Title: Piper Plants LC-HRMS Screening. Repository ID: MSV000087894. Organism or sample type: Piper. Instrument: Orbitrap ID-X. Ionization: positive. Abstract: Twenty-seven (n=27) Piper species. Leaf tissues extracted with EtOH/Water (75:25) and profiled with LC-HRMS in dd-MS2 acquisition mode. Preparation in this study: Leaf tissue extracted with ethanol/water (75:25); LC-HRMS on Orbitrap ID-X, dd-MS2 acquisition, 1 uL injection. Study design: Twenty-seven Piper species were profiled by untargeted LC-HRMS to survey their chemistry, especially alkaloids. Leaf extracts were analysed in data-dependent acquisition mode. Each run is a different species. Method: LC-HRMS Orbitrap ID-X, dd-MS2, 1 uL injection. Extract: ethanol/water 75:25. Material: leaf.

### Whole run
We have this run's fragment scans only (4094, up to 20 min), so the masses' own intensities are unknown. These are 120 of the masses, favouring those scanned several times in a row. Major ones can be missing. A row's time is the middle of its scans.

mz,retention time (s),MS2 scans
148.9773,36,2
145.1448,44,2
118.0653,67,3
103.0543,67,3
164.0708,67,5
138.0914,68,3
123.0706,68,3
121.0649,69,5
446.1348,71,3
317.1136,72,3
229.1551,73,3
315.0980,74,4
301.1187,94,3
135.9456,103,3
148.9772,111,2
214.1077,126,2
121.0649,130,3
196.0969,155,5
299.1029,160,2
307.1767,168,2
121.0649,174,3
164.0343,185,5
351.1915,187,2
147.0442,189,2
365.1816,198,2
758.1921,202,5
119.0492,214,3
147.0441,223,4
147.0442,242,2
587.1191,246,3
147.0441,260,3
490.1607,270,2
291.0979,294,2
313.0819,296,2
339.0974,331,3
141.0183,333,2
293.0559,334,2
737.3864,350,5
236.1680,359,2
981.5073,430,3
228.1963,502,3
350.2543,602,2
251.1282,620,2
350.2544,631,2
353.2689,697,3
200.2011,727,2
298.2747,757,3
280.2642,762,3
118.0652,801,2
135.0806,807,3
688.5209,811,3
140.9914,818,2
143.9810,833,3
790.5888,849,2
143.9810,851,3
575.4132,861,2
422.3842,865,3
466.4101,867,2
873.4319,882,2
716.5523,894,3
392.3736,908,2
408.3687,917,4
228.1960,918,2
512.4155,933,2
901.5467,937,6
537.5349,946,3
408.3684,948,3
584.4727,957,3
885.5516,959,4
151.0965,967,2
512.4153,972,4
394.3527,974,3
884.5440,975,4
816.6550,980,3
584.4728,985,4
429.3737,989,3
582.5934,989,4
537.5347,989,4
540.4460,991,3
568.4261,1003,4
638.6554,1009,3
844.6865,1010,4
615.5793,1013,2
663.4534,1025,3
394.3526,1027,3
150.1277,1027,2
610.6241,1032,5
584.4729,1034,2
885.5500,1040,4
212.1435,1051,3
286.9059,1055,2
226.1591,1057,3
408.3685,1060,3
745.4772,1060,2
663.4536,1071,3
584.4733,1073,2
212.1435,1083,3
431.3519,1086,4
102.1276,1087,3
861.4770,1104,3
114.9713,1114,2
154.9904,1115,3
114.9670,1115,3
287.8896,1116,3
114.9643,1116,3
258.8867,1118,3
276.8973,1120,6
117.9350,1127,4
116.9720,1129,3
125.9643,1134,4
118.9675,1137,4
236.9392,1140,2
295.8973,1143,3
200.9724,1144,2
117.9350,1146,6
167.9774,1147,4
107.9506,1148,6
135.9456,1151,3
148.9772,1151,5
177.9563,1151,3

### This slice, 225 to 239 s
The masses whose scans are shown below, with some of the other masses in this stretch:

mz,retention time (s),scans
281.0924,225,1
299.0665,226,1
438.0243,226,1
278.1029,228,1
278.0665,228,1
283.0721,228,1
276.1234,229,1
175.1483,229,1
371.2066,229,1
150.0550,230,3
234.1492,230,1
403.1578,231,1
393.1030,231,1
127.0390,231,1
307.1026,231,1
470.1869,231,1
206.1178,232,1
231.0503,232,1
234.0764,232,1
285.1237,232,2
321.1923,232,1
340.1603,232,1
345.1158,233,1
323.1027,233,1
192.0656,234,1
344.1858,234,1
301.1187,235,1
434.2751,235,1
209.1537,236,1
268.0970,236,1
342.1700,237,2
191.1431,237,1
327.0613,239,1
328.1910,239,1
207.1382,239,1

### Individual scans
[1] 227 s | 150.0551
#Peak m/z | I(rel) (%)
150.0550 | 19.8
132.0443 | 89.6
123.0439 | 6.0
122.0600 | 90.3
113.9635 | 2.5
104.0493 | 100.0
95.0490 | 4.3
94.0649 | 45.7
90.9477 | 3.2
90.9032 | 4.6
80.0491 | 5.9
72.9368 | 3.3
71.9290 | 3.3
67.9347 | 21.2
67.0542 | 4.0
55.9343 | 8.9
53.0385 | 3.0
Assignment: The ion is C8H8NO2+. (p = 1.00).
Annotated peaks:
- 80.0491: C5H6N+ (C3H2O2 lost)
- 94.0649: C6H8N+ (C2O2 lost)
- 95.0490: C6H7O+ (C2HNO lost)
- 104.0493: C7H6N+ (CH2O2 lost)
- 122.0600: C7H8NO+ (CO lost)
- 123.0439: C7H7O2+ (HCN lost)
- 132.0443: C8H6NO+ (H2O lost)
- 150.0550: C8H8NO2+ (precursor)

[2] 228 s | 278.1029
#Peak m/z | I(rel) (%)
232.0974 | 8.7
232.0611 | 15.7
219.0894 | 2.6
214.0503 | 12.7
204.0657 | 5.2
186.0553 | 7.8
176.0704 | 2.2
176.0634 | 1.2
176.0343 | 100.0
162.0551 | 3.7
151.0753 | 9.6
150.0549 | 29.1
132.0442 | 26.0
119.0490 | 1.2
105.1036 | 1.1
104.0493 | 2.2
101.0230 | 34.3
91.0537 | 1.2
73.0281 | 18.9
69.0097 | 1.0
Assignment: Ion C14H16NO5+, likely [M+H]+ of C14H15NO5; structure open. (p = 0.99).
Candidates for C14H15NO5 [M+H]+, with the chance of each:
- ethyl 4-oxo-4-(3-oxo-4H-1,4-benzoxazin-6-yl)butanoate, CCOC(=O)CCC(=O)c1ccc2c(c1)NC(=O)CO2 0.15
- 4-(4-ethyl-3-oxo-1,4-benzoxazin-6-yl)-4-oxobutanoic acid, CCN1C(=O)COc2ccc(C(=O)CCC(=O)O)cc21 0.03
- CCn1c(=O)oc2cc(C(=O)CCC(=O)O)cc(C)c21 0.03
- not listed 0.79
Annotated peaks:
- 73.0281: C3H5O2+
- 101.0230: C4H5O3+
- 132.0442: C8H6NO+
- 150.0549: C8H8NO2+
- 151.0753: C9H11O2+
- 176.0343: C9H6NO3+
- 186.0553: C11H8NO2+ (C3H8O3 lost)
- 204.0657: C11H10NO3+ (C3H6O2 lost)
- 214.0503: C12H8NO3+
- 232.0611: C12H10NO4+ (C2H6O lost)
- 232.0974: C13H14NO3+ (CH2O2 lost)

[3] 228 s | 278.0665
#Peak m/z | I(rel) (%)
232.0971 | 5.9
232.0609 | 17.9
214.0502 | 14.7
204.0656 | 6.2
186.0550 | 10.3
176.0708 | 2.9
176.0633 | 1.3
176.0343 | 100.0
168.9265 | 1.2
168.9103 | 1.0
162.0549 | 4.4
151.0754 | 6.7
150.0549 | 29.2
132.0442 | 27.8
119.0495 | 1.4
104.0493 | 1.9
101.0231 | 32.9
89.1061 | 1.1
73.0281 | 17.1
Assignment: Ion C13H12NO6+, likely [M+H]+ of C13H11NO6; structure open. (p = 0.79).
Annotated peaks:
- 73.0281: C3H5O2+
- 101.0231: C4H5O3+
- 132.0442: C8H6NO+
- 150.0549: C8H8NO2+
- 162.0549: C9H8NO2+
- 176.0343: C9H6NO3+
- 186.0550: C11H8NO2+ (C2H4O4 lost)
- 204.0656: C11H10NO3+ (C2H2O3 lost)
- 214.0502: C12H8NO3+ (CH2O2 + H2O lost)
- 232.0609: C12H10NO4+ (CH2O2 lost)

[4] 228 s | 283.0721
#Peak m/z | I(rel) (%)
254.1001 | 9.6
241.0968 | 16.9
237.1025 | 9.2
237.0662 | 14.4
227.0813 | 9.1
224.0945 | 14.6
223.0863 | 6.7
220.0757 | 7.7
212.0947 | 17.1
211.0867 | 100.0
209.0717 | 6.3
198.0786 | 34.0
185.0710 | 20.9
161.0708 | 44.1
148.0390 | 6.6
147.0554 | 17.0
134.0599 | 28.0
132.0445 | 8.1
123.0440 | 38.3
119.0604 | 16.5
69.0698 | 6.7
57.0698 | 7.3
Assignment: Best ion formula, uncertain: C15H11N2O4+. This scan alone may not settle the call. (p = 0.76).
Candidates for C15H10N2O4 [M+H]+, with the chance of each:
- 4-[(4-hydroxy-3-isocyanatophenyl)methyl]-2-isocyanatophenol, O=C=Nc1cc(Cc2ccc(O)c(N=C=O)c2)ccc1O 0.08
- 3-[(5-hydroxy-2-isocyanatophenyl)methyl]-4-isocyanatophenol, O=C=Nc1ccc(O)cc1Cc1cc(O)ccc1N=C=O 0.04
- O=C=Nc1cc(O)ccc1Cc1ccc(O)cc1N=C=O (in silico) 0.03
- not listed 0.85
Annotated peaks:
- 119.0604: C7H7N2+
- 123.0440: C7H7O2+
- 132.0445: C8H6NO+
- 147.0554: C8H7N2O+
- 148.0390: C8H6NO2+
- 185.0710: C11H9N2O+ (C4H2O3 lost)
- 198.0786: C12H10N2O+•
- 211.0867: C13H11N2O+ (C2O3 lost)
- 227.0813: C13H11N2O2+ (C2O2 lost)
- 237.0662: C14H9N2O2+ (CH2O2 lost)

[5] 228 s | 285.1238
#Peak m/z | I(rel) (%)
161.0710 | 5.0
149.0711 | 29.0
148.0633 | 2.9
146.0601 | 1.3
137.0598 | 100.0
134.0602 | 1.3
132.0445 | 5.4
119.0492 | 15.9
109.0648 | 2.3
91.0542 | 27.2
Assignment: Ion C16H17N2O3+, likely [M+H]+ of C16H16N2O3; structure open. (p = 0.94).
Annotated peaks:
- 91.0542: C7H7+
- 119.0492: C8H7O+
- 132.0445: C8H6NO+
- 137.0598: C8H9O2+
- 149.0711: C8H9N2O+
- 161.0710: C9H9N2O+

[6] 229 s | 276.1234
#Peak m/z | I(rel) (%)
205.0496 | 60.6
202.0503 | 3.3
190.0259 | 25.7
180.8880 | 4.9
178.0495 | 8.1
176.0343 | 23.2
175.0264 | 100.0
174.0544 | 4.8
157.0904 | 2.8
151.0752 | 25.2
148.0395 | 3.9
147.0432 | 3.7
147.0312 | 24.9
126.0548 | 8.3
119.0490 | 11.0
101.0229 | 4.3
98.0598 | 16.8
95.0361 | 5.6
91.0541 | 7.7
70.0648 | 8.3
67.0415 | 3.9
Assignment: Best ion formula, uncertain: C15H18NO4+. (p = 0.70).
Annotated peaks:
- 70.0648: C4H8N+
- 91.0541: C7H7+
- 98.0598: C5H8NO+
- 101.0229: C4H5O3+
- 119.0490: C8H7O+
- 126.0548: C6H8NO2+
- 147.0312: C8H5NO2+•
- 151.0752: C9H11O2+
- 174.0544: C10H8NO2+
- 175.0264: C9H5NO3+•
- 176.0343: C9H6NO3+
- 178.0495: C9H8NO3+ (C6H10O lost)
- 190.0259: C10H6O4+•
- 205.0496: C11H9O4+ (C4H9N lost)

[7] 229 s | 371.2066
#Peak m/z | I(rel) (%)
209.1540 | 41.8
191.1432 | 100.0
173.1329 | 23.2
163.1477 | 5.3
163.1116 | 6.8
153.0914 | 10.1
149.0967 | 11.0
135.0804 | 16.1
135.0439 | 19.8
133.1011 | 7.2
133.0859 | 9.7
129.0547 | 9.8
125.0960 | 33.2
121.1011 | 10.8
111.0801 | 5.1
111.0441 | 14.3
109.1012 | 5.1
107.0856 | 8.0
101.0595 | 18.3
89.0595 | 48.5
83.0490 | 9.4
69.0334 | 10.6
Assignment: The ion is C19H31O7+. (p = 1.00).
Annotated peaks:
- 69.0334: C4H5O+
- 83.0490: C5H7O+
- 89.0595: C4H9O2+
- 101.0595: C5H9O2+
- 107.0856: C8H11+
- 109.1012: C8H13+
- 111.0441: C6H7O2+
- 111.0801: C7H11O+
- 121.1011: C9H13+
- 125.0960: C8H13O+
- 129.0547: C6H9O3+
- 133.0859: C6H13O3+
- 133.1011: C10H13+
- 135.0439: C8H7O2+
- 135.0804: C9H11O+
- 149.0967: C10H13O+
- 153.0914: C9H13O2+
- 163.1116: C11H15O+
- 163.1477: C12H19+
- 173.1329: C13H17+
- 191.1432: C13H19O+
- 209.1540: C13H21O2+

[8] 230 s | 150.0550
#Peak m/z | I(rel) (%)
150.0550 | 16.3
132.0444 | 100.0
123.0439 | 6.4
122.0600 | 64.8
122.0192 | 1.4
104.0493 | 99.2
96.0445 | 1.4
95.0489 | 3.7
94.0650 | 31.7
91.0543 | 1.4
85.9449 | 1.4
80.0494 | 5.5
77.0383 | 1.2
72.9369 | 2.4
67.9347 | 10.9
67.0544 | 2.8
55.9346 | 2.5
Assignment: The ion is C8H8NO2+. (p = 1.00).
Annotated peaks:
- 80.0494: C5H6N+ (C3H2O2 lost)
- 94.0650: C6H8N+ (C2O2 lost)
- 104.0493: C7H6N+ (CH2O2 lost)
- 122.0600: C7H8NO+ (CO lost)
- 123.0439: C7H7O2+ (HCN lost)
- 132.0444: C8H6NO+ (H2O lost)
- 150.0550: C8H8NO2+ (precursor)

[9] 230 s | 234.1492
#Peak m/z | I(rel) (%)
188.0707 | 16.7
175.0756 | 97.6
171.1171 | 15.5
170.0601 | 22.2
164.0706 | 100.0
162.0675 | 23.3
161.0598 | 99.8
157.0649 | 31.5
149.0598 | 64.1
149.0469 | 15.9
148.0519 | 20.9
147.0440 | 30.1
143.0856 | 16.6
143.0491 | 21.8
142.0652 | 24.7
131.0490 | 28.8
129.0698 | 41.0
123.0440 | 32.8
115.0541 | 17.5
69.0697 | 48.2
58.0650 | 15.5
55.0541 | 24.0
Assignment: The ion is C14H20NO2+. (p = 1.00).
Annotated peaks:
- 55.0541: C4H7+
- 58.0650: C3H8N+
- 69.0697: C5H9+
- 115.0541: C9H7+
- 123.0440: C7H7O2+
- 129.0698: C10H9+
- 131.0490: C9H7O+
- 143.0856: C11H11+ (C3H9NO2 lost)
- 147.0440: C9H7O2+ (C5H13N lost)
- 148.0519: C9H8O2+•
- 149.0469: C8H7NO2+•
- 149.0598: C9H9O2+ (C5H11N lost)
- 157.0649: C11H9O+
- 161.0598: C10H9O2+ (C4H11N lost)
- 162.0675: C10H10O2+•
- 164.0706: C9H10NO2+ (C5H10 lost)
- 171.1171: C13H15+ (CH5NO2 lost)
- 175.0756: C11H11O2+ (C3H9N lost)

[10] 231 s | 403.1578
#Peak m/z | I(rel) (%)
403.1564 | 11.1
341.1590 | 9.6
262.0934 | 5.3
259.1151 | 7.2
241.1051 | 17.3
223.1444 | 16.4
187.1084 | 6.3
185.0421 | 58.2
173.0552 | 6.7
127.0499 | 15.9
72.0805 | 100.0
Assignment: Tentative formulas, best first: C14H23N6O8+, score 0.09. Neutral losses: C6H10O5 to 241.1051. Fragments with one fitting formula: 173.0552 C6H9N2O4+, 127.0499 C5H7N2O2+, 72.0805 C4H10N+.

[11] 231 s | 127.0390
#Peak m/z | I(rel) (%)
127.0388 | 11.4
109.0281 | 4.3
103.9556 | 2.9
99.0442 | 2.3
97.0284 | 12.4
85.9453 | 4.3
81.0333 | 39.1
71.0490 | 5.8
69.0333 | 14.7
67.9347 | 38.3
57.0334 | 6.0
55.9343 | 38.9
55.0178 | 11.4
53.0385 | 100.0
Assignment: The ion is C6H7O3+. May be an in-source fragment. (p = 0.99).
Annotated peaks:
- 53.0385: C4H5+ (C2H2O3 lost)
- 55.0178: C3H3O+ (C3H4O2 lost)
- 57.0334: C3H5O+ (C3H2O2 lost)
- 69.0333: C4H5O+ (C2H2O2 lost)
- 71.0490: C4H7O+ (C2O2 lost)
- 81.0333: C5H5O+ (CH2O2 lost)
- 97.0284: C5H5O2+ (CH2O lost)
- 109.0281: C6H5O2+ (H2O lost)
- 127.0388: C6H7O3+ (precursor)

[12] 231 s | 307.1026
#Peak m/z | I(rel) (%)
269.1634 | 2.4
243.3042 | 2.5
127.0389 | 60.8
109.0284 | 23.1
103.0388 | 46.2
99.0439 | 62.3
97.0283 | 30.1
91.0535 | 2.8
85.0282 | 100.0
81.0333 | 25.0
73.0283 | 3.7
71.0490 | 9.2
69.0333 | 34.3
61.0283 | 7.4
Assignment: The ion is C12H19O9+. (p = 1.00).
Annotated peaks:
- 61.0283: C2H5O2+
- 69.0333: C4H5O+
- 71.0490: C4H7O+
- 81.0333: C5H5O+
- 85.0282: C4H5O2+
- 97.0283: C5H5O2+
- 99.0439: C5H7O2+
- 103.0388: C4H7O3+
- 109.0284: C6H5O2+
- 127.0389: C6H7O3+

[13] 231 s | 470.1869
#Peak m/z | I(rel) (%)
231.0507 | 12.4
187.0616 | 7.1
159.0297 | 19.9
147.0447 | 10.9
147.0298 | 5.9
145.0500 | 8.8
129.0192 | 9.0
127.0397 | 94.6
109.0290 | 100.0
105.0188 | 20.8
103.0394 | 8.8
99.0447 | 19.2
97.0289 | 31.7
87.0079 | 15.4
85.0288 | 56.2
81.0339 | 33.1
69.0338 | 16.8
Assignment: Ion C18H32NO13+, likely [M+NH4]+ of C18H28O13; structure open. (p = 0.98).
Annotated peaks:
- 69.0338: C4H5O+
- 81.0339: C5H5O+
- 85.0288: C4H5O2+
- 87.0079: C3H3O3+
- 97.0289: C5H5O2+
- 99.0447: C5H7O2+
- 103.0394: C4H7O3+
- 105.0188: C3H5O4+
- 109.0290: C6H5O2+
- 127.0397: C6H7O3+
- 145.0500: C6H9O4+
- 147.0447: C9H7O2+

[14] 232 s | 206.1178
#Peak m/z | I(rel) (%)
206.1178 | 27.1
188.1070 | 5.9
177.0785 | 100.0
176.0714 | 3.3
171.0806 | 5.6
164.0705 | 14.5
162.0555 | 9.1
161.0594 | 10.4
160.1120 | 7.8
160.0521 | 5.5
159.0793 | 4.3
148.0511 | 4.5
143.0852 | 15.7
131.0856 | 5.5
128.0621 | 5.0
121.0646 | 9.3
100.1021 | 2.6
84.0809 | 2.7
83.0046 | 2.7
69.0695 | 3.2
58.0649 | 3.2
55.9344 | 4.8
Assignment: Ion C12H16NO2+, likely [M+H]+ of C12H15NO2; structure open. (p = 0.70).
Candidates for C12H15NO2 [M+H]+, with the chance of each:
- CCCC1=NCCc2cc(O)c(O)cc21 (in silico) 0.12
- not listed 0.88
Annotated peaks:
- 121.0646: C8H9O+ (C4H7NO lost)
- 131.0856: C10H11+ (C2H5NO2 lost)
- 143.0852: C11H11+ (CH5NO2 lost)
- 159.0793: C11H11O+ (CH5NO lost)
- 160.1120: C11H14N+ (CH2O2 lost)
- 161.0594: C10H9O2+ (C2H7N lost)
- 162.0555: C9H8NO2+ (C3H8 lost)
- 164.0705: C9H10NO2+ (C3H6 lost)
- 171.0806: C12H11O+ (H2O + NH3 lost)
- 177.0785: C10H11NO2+•
- 188.1070: C12H14NO+ (H2O lost)
- 206.1178: C12H16NO2+ (precursor)

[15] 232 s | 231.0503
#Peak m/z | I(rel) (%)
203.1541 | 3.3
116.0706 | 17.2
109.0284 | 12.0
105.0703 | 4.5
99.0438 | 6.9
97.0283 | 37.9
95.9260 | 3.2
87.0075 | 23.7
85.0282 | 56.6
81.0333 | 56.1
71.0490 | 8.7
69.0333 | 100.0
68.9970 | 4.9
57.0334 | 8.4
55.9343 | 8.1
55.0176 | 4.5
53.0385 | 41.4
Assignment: Best ion formula, uncertain: C9H11O7+. (p = 0.65).
Candidates for C9H14O9 [M+H-2H2O]+, with the chance of each:
- O=C(O)CC(=O)OCC1OC(O)C(O)C(O)C1O 0.14
- not listed 0.86
Annotated peaks:
- 53.0385: C4H5+
- 55.0176: C3H3O+
- 57.0334: C3H5O+
- 68.9970: C3HO2+
- 69.0333: C4H5O+
- 71.0490: C4H7O+
- 81.0333: C5H5O+
- 85.0282: C4H5O2+
- 87.0075: C3H3O3+
- 97.0283: C5H5O2+
- 99.0438: C5H7O2+
- 109.0284: C6H5O2+

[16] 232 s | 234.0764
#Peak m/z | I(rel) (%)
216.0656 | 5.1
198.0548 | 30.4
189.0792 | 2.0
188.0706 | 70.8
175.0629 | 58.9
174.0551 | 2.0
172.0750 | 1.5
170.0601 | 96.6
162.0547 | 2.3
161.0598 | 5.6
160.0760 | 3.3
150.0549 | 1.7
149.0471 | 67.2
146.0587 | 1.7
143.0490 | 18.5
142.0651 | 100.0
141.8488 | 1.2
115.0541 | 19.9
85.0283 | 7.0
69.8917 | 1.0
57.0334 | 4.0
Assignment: Ion C12H12NO4+, likely [M+H]+ of C12H11NO4; structure open. (p = 0.87).
Annotated peaks:
- 85.0283: C4H5O2+
- 115.0541: C9H7+
- 142.0651: C10H8N+ (C2H4O4 lost)
- 143.0490: C10H7O+ (C2H5NO3 lost)
- 149.0471: C8H7NO2+•
- 161.0598: C10H9O2+ (C2H3NO2 lost)
- 170.0601: C11H8NO+ (CH2O2 + H2O lost)
- 175.0629: C10H9NO2+•
- 188.0706: C11H10NO2+ (CH2O2 lost)
- 198.0548: C12H8NO2+ (2 H2O lost)
- 216.0656: C12H10NO3+ (H2O lost)

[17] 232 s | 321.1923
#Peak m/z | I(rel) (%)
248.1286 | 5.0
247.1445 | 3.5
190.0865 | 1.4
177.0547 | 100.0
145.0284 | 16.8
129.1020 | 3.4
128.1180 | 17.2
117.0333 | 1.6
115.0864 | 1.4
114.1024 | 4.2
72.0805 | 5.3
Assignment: Ion C16H25N4O3+, likely [M+H]+ of C16H24N4O3; structure open. (p = 0.96). Class: Cinnamic acids and derivatives.
Candidates for C16H24N4O3 [M+H]+, with the chance of each:
- CN=C(N)NCCCCNC(=O)C=Cc1ccc(O)c(OC)c1 (in silico) 0.20
- not listed 0.80
Annotated peaks:
- 72.0805: C4H10N+
- 114.1024: C5H12N3+
- 128.1180: C6H14N3+
- 145.0284: C9H5O2+
- 177.0547: C10H9O3+
- 248.1286: C14H18NO3+ (C2H7N3 lost)

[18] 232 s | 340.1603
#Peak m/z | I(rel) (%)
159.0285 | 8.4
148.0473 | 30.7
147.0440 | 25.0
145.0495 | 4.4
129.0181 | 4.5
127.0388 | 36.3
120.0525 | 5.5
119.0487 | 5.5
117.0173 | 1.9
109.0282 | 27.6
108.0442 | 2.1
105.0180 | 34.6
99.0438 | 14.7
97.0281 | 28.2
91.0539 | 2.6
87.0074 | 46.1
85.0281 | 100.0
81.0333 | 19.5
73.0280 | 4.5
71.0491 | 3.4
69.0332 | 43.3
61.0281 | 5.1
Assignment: Ion C13H26NO9+, likely [M+NH4]+ of C13H22O9; structure open. (p = 0.95).
Candidates for C13H22O9 [M+NH4]+, with the chance of each:
- CCCCOC1OC(COC(=O)CC(=O)O)C(O)C(O)C1O (in silico) 0.11
- CC(C)COC1OC(COC(=O)CC(=O)O)C(O)C(O)C1O (in silico) 0.03
- not listed 0.86
Annotated peaks:
- 61.0281: C2H5O2+
- 69.0332: C4H5O+
- 73.0280: C3H5O2+
- 81.0333: C5H5O+
- 85.0281: C4H5O2+
- 87.0074: C3H3O3+
- 97.0281: C5H5O2+
- 99.0438: C5H7O2+
- 105.0180: C3H5O4+
- 109.0282: C6H5O2+
- 119.0487: C8H7O+
- 127.0388: C6H7O3+
- 129.0181: C5H5O4+
- 145.0495: C6H9O4+
- 147.0440: C9H7O2+
- 159.0285: C6H7O5+

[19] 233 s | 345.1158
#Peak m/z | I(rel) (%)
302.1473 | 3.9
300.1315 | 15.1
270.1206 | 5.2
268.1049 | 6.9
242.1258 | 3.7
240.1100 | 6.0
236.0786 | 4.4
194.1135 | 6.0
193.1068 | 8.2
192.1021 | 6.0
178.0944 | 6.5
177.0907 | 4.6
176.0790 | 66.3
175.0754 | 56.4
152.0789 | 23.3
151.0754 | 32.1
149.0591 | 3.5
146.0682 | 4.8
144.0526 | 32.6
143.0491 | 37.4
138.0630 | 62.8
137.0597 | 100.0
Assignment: Appears at about the same time as scan 18, and together they fit one molecule, C13H22O9, as [M+NH4]+ there and [M+Na]+ here. So this ion is probably C13H22NaO9+.
Annotated peaks:
- 137.0597: C8H9O2+
- 143.0491: C10H7O+
- 151.0754: C9H11O2+
- 175.0754: C11H11O2+
- 177.0907: C11H13O2+
- 193.1068: C8H17O5+

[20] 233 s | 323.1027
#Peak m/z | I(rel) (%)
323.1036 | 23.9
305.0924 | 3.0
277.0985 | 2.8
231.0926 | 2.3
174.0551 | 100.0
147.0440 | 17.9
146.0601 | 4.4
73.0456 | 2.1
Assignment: Ion C18H15N2O4+, likely [M+H]+ of C18H14N2O4; structure open. (p = 0.86).
Annotated peaks:
- 146.0601: C9H8NO+
- 147.0440: C9H7O2+
- 174.0551: C10H8NO2+
- 323.1036: C18H15N2O4+ (precursor)

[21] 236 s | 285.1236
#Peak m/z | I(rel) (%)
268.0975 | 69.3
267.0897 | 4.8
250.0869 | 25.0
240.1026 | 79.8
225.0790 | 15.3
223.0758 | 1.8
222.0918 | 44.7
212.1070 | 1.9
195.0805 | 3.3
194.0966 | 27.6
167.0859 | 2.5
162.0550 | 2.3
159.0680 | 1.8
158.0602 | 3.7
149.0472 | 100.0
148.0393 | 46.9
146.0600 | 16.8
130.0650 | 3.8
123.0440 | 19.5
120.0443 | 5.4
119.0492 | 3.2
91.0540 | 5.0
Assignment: Best ion formula, uncertain: C16H17N2O3+. (p = 0.76).
Annotated peaks:
- 91.0540: C7H7+
- 120.0443: C7H6NO+
- 123.0440: C7H7O2+
- 146.0600: C9H8NO+
- 148.0393: C8H6NO2+
- 149.0472: C8H7NO2+•
- 194.0966: C14H12N+ (C2H5NO3 lost)
- 222.0918: C15H12NO+ (CH5NO2 lost)
- 225.0790: C14H11NO2+•
- 240.1026: C15H14NO2+ (CH3NO lost)
- 250.0869: C16H12NO2+ (H2O + NH3 lost)
- 268.0975: C16H14NO3+ (NH3 lost)

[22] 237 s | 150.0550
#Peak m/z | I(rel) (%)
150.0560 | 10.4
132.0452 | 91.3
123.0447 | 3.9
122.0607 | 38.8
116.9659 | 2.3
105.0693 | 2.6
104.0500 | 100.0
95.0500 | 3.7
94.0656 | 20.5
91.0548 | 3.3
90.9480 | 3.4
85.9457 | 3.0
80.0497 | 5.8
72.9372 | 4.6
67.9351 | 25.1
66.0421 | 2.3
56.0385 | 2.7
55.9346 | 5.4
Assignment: The ion is C8H8NO2+. This scan alone may not settle the call. (p = 0.98).
Annotated peaks:
- 80.0497: C5H6N+ (C3H2O2 lost)
- 94.0656: C6H8N+ (C2O2 lost)
- 104.0500: C7H6N+ (CH2O2 lost)
- 122.0607: C7H8NO+ (CO lost)
- 132.0452: C8H6NO+ (H2O lost)
- 150.0560: C8H8NO2+ (precursor)

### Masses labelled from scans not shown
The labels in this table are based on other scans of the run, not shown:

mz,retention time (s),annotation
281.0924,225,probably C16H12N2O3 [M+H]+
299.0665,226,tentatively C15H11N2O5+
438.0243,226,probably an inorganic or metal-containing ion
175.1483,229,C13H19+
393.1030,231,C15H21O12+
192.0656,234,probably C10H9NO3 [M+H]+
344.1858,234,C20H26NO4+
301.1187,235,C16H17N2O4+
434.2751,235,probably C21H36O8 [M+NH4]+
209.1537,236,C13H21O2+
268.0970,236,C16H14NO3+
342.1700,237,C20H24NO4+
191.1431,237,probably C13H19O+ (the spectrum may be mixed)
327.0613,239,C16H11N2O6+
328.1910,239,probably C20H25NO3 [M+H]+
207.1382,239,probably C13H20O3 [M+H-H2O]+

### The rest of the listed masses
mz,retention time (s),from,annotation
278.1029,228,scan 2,probably C14H15NO5 [M+H]+
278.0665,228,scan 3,probably C13H11NO6 [M+H]+
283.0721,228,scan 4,tentatively C15H11N2O4+
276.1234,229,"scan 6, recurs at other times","tentatively C15H18NO4+ (perhaps background, or a peak's tail)"
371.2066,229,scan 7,C19H31O7+
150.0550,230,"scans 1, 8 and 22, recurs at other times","C8H8NO2+ (perhaps background, or a peak's tail)"
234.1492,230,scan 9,C14H20NO2+
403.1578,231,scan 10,no label
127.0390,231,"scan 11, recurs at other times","C6H7O3+ (perhaps background, or a peak's tail)"
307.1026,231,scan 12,C12H19O9+
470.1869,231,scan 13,probably C18H28O13 [M+NH4]+
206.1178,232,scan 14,probably C12H15NO2 [M+H]+
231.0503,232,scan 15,tentatively C9H11O7+
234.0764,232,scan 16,probably C12H11NO4 [M+H]+
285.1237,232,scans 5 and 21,probably C16H16N2O3 [M+H]+
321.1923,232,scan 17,probably C16H24N4O3 [M+H]+
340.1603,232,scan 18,probably C13H22O9 [M+NH4]+
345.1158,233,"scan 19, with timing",probably [M+Na]+ of the molecule that gives 340.1603 (C13H22O9)
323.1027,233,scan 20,probably C18H14N2O4 [M+H]+

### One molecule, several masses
- At 232 s, 2 masses probably come from one molecule, C13H22O9: 340.1603 [M+NH4]+ and 345.1158 [M+Na]+.